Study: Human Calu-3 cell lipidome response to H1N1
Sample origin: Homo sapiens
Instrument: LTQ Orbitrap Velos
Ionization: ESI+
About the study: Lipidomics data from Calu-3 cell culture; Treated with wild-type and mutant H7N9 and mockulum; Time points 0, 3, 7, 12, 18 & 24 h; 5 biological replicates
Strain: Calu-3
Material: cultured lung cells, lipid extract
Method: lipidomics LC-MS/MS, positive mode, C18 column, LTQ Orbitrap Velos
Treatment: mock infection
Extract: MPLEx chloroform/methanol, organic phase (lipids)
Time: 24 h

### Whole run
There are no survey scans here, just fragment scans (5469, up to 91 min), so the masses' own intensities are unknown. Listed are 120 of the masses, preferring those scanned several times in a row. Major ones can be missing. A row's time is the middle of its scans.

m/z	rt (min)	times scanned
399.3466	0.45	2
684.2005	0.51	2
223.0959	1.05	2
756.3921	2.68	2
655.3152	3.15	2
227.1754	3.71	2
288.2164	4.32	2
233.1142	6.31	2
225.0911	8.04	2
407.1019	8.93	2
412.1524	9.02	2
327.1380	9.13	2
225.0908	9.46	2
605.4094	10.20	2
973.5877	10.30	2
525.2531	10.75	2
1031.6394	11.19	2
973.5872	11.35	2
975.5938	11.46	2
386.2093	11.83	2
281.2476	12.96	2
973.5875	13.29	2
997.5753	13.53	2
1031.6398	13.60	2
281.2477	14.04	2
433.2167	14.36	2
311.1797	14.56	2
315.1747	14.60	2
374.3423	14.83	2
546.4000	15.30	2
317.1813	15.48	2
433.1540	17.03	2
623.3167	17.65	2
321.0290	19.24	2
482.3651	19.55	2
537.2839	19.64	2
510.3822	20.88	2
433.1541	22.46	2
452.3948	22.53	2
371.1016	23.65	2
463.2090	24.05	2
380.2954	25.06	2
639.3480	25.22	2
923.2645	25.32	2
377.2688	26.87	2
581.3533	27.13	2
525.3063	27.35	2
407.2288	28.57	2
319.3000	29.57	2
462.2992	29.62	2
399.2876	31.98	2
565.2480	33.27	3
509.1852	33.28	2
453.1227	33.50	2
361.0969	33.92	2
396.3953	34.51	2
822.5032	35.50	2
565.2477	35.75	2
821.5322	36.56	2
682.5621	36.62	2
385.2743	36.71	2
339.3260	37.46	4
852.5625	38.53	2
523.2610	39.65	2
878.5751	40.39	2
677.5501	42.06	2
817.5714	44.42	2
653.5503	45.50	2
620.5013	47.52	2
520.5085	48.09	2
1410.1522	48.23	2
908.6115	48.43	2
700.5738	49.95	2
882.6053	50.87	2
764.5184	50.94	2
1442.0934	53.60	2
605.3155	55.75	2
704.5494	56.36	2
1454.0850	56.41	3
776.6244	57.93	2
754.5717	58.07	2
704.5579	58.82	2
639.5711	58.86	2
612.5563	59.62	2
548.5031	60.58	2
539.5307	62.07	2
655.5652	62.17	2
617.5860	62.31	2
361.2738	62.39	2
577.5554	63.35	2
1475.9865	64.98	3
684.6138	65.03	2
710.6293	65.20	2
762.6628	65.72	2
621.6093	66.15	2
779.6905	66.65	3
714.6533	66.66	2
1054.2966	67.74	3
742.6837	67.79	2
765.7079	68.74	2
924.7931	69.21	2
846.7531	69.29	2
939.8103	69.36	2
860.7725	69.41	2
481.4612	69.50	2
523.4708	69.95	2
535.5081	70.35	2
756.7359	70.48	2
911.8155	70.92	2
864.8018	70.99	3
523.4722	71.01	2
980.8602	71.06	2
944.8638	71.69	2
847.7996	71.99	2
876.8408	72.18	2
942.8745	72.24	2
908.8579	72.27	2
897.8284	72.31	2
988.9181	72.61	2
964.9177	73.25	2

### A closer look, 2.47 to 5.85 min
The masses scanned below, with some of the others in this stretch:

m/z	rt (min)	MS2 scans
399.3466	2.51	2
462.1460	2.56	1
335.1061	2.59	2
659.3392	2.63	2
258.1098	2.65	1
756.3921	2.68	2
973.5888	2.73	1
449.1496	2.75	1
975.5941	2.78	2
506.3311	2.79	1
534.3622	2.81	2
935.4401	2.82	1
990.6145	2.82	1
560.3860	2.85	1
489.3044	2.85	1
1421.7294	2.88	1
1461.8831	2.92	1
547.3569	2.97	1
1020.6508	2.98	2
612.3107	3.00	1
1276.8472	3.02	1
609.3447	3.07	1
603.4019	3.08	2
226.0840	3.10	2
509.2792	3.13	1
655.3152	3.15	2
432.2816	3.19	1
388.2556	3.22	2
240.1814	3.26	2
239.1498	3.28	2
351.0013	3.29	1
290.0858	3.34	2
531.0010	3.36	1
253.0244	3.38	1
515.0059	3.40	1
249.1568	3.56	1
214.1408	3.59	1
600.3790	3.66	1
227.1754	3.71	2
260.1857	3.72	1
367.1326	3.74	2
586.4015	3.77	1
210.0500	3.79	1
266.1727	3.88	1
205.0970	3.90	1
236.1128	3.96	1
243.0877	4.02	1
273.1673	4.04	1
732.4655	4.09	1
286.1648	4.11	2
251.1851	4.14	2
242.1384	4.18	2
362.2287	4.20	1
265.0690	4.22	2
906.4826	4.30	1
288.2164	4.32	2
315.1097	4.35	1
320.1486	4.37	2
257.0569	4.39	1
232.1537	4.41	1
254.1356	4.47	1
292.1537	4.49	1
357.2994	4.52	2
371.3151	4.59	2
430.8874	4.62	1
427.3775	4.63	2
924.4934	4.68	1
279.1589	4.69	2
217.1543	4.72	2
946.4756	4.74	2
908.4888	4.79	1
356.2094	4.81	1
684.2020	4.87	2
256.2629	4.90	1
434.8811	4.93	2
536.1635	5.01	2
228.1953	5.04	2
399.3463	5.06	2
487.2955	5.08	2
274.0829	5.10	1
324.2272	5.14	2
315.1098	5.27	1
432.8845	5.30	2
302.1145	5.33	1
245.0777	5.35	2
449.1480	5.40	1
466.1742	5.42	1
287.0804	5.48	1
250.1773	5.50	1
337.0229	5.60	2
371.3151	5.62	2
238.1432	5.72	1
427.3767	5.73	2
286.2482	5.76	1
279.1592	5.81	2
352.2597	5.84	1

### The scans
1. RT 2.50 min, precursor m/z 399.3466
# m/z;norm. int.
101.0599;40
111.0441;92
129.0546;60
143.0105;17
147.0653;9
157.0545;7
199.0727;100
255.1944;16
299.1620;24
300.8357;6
Composition C24H47O4+; not identified further. (p = 0.97)

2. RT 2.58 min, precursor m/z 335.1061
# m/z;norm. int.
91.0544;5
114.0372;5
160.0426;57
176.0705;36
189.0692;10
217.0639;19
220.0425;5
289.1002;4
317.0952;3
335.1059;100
Neutral formula C16H18N2O4S ([M+H]+); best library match Penicillin G, SMILES CC1(C)SC2C(NC(=O)Cc3ccccc3)C(=O)N2C1C(=O)O.

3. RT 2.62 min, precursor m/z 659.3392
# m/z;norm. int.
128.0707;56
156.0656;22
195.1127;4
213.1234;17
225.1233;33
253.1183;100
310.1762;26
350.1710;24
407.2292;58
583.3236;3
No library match. Tentative formulas, best first: C31H51N2O13+, score 0.30. Low-mass fragments fit 156.0656 C7H10NO3+, 128.0707 C6H10NO2+.

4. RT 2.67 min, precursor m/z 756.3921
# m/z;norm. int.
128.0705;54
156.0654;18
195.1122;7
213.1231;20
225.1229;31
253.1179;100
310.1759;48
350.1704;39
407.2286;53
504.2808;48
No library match. Formula: undetermined. Low-mass fragments fit 156.0654 C7H10NO3+, 128.0705 C6H10NO2+.

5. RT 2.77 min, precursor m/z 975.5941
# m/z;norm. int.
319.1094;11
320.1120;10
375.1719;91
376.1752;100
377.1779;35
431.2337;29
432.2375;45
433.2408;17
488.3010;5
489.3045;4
Ion formula probably C58H87O8P2+. The selected precursor is its M+2 isotope peak. (p = 0.74)

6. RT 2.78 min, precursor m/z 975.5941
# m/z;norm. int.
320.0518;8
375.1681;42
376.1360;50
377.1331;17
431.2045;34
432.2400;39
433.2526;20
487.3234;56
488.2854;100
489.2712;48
Ion formula probably C58H87O8P2+. The selected precursor is its M+2 isotope peak. (p = 0.71)

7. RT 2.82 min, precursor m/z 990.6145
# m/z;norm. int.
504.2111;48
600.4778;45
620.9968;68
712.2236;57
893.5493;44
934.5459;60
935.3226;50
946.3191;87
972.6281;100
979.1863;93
Ion formula probably C58H90NO8P2+. Another ion of the same compound would help confirm this.

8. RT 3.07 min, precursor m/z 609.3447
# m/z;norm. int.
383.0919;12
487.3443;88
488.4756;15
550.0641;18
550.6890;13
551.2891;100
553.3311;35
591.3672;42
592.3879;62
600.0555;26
Likely siloxane background ion. This scan alone may not settle the call. (p = 0.89)

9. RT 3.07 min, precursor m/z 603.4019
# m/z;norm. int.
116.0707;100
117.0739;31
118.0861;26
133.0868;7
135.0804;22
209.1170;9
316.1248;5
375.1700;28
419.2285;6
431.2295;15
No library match. Formula: undetermined. Low-mass fragments fit 135.0804 C9H11O+, 118.0861 C5H12NO2+, 116.0707 C5H10NO2+.

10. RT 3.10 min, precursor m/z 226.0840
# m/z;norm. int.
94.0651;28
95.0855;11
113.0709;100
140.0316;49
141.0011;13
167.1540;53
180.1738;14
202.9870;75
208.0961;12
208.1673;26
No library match. Formula: undetermined. Low-mass fragments fit 113.0709 C5H9N2O+, 95.0855 C7H11+, 94.0651 C6H8N+.

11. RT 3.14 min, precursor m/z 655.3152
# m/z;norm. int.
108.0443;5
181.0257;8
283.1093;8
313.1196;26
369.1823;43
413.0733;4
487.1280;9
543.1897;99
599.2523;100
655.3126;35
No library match. Tentative formulas, best first: C40H44N2NaO5+, score 0.44. Mass differences fit C4H8 to 599.2523. Low-mass fragments fit 108.0443 C6H6NO+.

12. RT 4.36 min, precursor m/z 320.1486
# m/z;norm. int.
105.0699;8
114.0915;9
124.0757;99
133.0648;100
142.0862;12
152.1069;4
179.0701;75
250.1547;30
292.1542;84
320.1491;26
Composition C17H22NO5+; not identified further. (p = 0.98)

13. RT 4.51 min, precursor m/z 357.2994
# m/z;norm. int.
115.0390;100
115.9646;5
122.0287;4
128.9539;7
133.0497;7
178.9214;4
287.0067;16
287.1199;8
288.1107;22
Ion C21H41O4+, likely [M+H]+ of C21H40O4; structure open. (p = 0.94)

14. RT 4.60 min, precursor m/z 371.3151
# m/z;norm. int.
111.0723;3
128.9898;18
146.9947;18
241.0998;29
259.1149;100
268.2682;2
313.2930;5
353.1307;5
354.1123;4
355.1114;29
Composition C22H43O4+; not identified further. This scan alone may not settle the call. Much of the strong signal is not assigned to this ion.

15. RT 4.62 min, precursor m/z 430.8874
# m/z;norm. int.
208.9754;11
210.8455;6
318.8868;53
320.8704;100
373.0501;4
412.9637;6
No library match. Tentative formulas, best first: C8H9BrNaO12S+, score 0.72. The first would be C8H9BrO12S as [M+Na]+.

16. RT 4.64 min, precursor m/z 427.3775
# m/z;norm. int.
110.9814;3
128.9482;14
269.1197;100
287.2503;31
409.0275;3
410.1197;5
Composition C26H51O4+; not identified further. This scan alone may not settle the call. Much of the strong signal is not assigned to this ion.

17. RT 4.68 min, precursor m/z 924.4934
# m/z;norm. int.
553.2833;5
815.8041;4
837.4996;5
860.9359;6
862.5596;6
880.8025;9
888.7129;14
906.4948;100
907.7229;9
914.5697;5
Ion formula probably C47H74NO17+. This scan alone may not settle the call.

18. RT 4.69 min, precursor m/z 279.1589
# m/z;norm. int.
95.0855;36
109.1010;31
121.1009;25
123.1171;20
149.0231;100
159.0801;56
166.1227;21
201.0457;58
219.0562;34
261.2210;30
Ion C16H23O4+, likely [M+H]+ of C16H22O4; structure open. (p = 0.94).
Chance of each structure for C16H22O4 [M+H]+:
Dibutyl phthalate, CCCCOC(=O)c1ccccc1C(=O)OCCCC: 0.13
Diisobutyl phthalate, CC(C)COC(=O)c1ccccc1C(=O)OCC(C)C: 0.06
not listed: 0.81

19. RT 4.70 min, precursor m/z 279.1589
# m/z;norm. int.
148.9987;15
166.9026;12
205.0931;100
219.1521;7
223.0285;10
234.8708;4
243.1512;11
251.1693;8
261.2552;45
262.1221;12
Composition C16H23O4+; not identified further. This scan alone may not settle the call. Much of the strong signal is not assigned to this ion.

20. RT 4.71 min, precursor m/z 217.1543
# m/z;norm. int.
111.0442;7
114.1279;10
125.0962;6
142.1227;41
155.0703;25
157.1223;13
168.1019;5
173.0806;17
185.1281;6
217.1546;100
Ion formula probably C10H21N2O3+. (p = 0.69)

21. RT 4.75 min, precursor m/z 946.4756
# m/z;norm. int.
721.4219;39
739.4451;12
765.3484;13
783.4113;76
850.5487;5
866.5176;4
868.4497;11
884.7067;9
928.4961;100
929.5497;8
Composition C47H73NNaO17+; not identified further. This scan alone may not settle the call. (p = 0.97)

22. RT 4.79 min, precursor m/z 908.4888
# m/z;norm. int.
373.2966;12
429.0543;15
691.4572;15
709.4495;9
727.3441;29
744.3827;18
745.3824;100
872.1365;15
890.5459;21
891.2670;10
[M+H-H2O]+ of C47H73NO17; a weak lead is Amphotericin B, CC1C=CC=CC=CC=CC=CC=CC=CC(OC2OC(C)C(O)C(N)C2O)CC2OC(O)(CC(O)CC(O)C(O)CCC(O)CC(O)CC(=O)OC(C)C(C)C1O)CC(O)C2C(=O)O or something close to it. The selected precursor is its M+2 isotope peak. (p = 0.65)

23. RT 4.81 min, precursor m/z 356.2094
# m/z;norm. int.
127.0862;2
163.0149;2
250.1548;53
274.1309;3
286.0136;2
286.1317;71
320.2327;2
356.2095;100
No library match. Tentative formulas, best first: C17H31N3O3P+, score 0.17.

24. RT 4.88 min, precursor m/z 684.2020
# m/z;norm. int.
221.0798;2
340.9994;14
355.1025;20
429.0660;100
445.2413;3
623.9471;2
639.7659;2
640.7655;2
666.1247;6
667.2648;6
Likely siloxane background ion. This scan alone may not settle the call. (p = 0.93)

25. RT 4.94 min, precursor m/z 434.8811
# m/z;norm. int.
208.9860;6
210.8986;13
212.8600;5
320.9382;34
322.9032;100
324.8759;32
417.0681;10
Likely inorganic or metal-containing ion. (p = 0.80)

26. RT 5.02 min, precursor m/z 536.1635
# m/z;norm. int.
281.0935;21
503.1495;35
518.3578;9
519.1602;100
Likely siloxane background ion. This scan alone may not settle the call. (p = 0.93)

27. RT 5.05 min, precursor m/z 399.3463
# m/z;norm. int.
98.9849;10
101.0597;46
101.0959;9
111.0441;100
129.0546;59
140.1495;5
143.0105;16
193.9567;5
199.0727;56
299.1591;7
Ion C24H47O4+, likely [M+H]+ of C24H46O4; structure open. (p = 0.96).
Chance of each structure for C24H46O4 [M+H]+:
bis(7-methyloctyl) hexanedioate, CC(C)CCCCCCOC(=O)CCCCC(=O)OCCCCCCC(C)C: 0.13
bis(3,5,5-trimethylhexyl) hexanedioate, CC(CCOC(=O)CCCCC(=O)OCCC(C)CC(C)(C)C)CC(C)(C)C: 0.05
dinonyl hexanedioate, CCCCCCCCCOC(=O)CCCCC(=O)OCCCCCCCCC: 0.04
not listed: 0.78

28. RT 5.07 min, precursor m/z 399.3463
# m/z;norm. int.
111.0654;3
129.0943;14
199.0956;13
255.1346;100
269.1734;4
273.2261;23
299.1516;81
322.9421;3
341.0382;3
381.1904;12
Composition C24H47O4+; not identified further. This scan alone may not settle the call. Much of the strong signal is not assigned to this ion.

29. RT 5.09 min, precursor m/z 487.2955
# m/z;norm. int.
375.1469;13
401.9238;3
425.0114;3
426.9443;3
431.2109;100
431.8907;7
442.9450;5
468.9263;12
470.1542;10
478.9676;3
Composition C29H44O4P+; not identified further. This scan alone may not settle the call. Much of the strong signal is not assigned to this ion.

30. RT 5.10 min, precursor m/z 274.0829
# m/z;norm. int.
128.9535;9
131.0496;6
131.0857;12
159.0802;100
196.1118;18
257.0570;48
Ion formula probably C11H17NO5P+. (p = 0.50)

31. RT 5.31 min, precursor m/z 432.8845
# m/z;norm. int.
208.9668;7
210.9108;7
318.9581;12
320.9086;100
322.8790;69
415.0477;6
Likely inorganic or metal-containing ion. This scan alone may not settle the call. (p = 0.78)

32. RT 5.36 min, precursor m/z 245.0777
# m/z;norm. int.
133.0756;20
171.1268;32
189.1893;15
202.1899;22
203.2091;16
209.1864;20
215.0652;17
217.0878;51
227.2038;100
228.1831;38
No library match. Formula: undetermined. Low-mass fragments fit 133.0756 C8H9N2+.

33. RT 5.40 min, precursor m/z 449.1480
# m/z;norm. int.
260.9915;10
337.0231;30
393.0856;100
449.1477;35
Ion formula probably C19H31O8P2+. This scan alone may not settle the call. (p = 0.64).
Chance of each structure for C19H30O8P2 [M+H]+:
CC(C)(C)c1ccc(OP2(=O)OCC3(COP(=O)(O)OC3)CO2)c(C(C)(C)C)c1: 0.28
not listed: 0.72

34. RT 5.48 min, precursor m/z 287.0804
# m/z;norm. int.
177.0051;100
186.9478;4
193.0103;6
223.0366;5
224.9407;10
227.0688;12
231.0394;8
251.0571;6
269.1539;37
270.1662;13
Ion formula probably C9H21O6P2+. This scan alone may not settle the call. Much of the strong signal is not assigned to this ion.

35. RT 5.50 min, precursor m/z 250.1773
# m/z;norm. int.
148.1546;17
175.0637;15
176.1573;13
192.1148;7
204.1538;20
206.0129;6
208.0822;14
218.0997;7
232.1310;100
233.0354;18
Ion formula probably C13H25NNaO2+. Another ion of the same compound would help confirm this. Much of the strong signal is not assigned to this ion.

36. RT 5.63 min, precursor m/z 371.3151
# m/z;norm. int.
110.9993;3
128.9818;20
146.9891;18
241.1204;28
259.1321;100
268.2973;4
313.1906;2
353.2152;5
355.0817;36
Composition C22H43O4+; not identified further. This scan alone may not settle the call. Much of the strong signal is not assigned to this ion.

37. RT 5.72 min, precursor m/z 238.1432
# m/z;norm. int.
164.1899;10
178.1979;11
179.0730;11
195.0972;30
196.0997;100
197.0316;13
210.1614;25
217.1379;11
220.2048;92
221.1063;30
Ion formula probably C13H20NO3+. This scan alone may not settle the call. Much of the strong signal is not assigned to this ion.

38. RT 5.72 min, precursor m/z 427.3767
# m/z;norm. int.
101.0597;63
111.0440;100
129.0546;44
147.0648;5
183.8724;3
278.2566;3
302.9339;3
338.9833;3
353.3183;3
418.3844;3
Ion C26H51O4+, likely [M+H]+ of C26H50O4; structure open. (p = 0.99). Likely class: Fatty Acyls.
Chance of each structure for C26H50O4 [M+H]+:
bis(8-methylnonyl) hexanedioate, CC(C)CCCCCCCOC(=O)CCCCC(=O)OCCCCCCCC(C)C: 0.21
didecyl hexanedioate, CCCCCCCCCCOC(=O)CCCCC(=O)OCCCCCCCCCC: 0.08
bis(5-methyl-2-propan-2-ylhexyl) hexanedioate, CC(C)CCC(COC(=O)CCCCC(=O)OCC(CCC(C)C)C(C)C)C(C)C: 0.03
not listed: 0.68

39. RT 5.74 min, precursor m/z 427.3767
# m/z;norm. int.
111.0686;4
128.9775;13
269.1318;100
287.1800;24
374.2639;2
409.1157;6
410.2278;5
Composition C26H51O4+; not identified further. This scan alone may not settle the call. Much of the strong signal is not assigned to this ion.

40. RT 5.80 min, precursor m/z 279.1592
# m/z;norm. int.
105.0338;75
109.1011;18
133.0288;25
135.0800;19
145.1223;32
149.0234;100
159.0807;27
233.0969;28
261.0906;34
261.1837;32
Composition C16H23O4+; not identified further. (p = 0.99)

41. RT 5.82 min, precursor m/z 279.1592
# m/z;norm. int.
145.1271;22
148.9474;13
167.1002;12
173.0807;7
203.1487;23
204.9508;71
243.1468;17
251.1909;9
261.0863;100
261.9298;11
Composition C16H23O4+; not identified further. This scan alone may not settle the call. Much of the strong signal is not assigned to this ion.

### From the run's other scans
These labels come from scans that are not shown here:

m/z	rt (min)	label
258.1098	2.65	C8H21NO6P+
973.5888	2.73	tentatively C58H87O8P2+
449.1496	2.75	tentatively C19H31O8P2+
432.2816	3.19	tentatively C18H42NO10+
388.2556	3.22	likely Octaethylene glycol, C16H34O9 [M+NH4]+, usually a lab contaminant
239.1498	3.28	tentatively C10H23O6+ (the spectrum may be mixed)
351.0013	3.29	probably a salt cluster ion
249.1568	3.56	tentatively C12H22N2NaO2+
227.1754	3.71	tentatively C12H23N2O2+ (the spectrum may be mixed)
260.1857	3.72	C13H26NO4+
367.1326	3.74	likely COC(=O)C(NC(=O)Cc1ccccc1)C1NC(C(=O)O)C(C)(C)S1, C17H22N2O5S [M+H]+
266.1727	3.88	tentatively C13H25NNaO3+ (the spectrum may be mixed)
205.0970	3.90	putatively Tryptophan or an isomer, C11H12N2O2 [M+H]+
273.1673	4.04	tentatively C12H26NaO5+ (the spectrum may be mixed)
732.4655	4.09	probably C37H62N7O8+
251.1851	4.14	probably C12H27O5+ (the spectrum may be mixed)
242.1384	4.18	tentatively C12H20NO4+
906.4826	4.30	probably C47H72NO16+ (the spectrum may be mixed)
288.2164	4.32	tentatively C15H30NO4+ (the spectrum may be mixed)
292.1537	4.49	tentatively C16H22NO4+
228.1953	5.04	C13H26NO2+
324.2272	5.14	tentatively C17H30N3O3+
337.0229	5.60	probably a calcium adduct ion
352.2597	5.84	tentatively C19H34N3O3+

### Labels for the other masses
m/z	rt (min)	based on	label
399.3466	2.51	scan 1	C24H47O4+
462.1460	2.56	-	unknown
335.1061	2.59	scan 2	putatively Penicillin G, C16H18N2O4S [M+H]+
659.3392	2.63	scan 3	unknown
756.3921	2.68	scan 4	unknown
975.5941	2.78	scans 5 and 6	perhaps an isotope peak of C58H87O8P2+
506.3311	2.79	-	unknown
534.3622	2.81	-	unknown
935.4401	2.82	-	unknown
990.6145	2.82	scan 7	tentatively C58H90NO8P2+
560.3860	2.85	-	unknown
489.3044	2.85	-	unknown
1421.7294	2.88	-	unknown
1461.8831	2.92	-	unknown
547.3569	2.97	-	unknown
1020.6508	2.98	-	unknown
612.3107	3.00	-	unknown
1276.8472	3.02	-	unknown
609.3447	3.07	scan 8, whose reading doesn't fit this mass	unknown
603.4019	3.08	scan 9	unknown
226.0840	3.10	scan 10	unknown
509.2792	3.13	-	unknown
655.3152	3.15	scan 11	unknown
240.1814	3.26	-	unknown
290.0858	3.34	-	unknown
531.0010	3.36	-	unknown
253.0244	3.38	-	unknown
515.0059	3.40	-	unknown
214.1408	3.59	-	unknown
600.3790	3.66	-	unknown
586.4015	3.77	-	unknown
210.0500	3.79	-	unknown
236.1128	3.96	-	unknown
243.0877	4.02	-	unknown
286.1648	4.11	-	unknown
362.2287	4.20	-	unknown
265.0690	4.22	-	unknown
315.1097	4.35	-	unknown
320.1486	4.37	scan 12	C17H22NO5+
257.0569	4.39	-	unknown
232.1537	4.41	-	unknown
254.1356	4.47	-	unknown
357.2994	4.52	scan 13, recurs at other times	probably C21H40O4 [M+H]+ (perhaps background, or a peak's tail)
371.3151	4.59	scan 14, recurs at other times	probably C22H43O4+ (the spectrum may be mixed) (perhaps background, or a peak's tail)
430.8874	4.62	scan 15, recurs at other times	unknown (perhaps background, or a peak's tail)
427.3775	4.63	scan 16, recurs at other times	probably C26H51O4+ (the spectrum may be mixed) (perhaps background, or a peak's tail)
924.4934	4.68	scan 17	tentatively C47H74NO17+
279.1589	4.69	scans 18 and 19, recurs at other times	probably C16H22O4 [M+H]+ (perhaps background, or a peak's tail)
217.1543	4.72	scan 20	tentatively C10H21N2O3+
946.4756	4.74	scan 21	probably C47H73NNaO17+
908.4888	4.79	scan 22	perhaps an isotope peak of C47H72NO16+
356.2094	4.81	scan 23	unknown
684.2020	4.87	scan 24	probably a siloxane background ion
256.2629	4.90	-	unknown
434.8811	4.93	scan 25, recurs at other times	probably an inorganic or metal-containing ion (perhaps background, or a peak's tail)
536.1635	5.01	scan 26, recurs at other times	probably a siloxane background ion (perhaps background, or a peak's tail)
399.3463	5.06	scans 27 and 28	probably C24H46O4 [M+H]+
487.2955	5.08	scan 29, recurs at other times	probably C29H44O4P+ (the spectrum may be mixed) (perhaps background, or a peak's tail)
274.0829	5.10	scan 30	tentatively C11H17NO5P+
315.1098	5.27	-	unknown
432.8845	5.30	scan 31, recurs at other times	probably an inorganic or metal-containing ion (perhaps background, or a peak's tail)
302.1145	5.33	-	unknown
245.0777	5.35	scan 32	unknown
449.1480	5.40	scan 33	tentatively C19H31O8P2+
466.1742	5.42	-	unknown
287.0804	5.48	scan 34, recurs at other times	tentatively C9H21O6P2+ (the spectrum may be mixed) (perhaps background, or a peak's tail)
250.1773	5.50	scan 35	tentatively C13H25NNaO2+ (the spectrum may be mixed)
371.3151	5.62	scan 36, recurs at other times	probably C22H43O4+ (the spectrum may be mixed) (perhaps background, or a peak's tail)
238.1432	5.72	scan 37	tentatively C13H20NO3+ (the spectrum may be mixed)
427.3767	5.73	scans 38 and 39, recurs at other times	probably C26H50O4 [M+H]+ (perhaps background, or a peak's tail)
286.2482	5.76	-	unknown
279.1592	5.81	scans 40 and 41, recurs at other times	C16H23O4+ (perhaps background, or a peak's tail)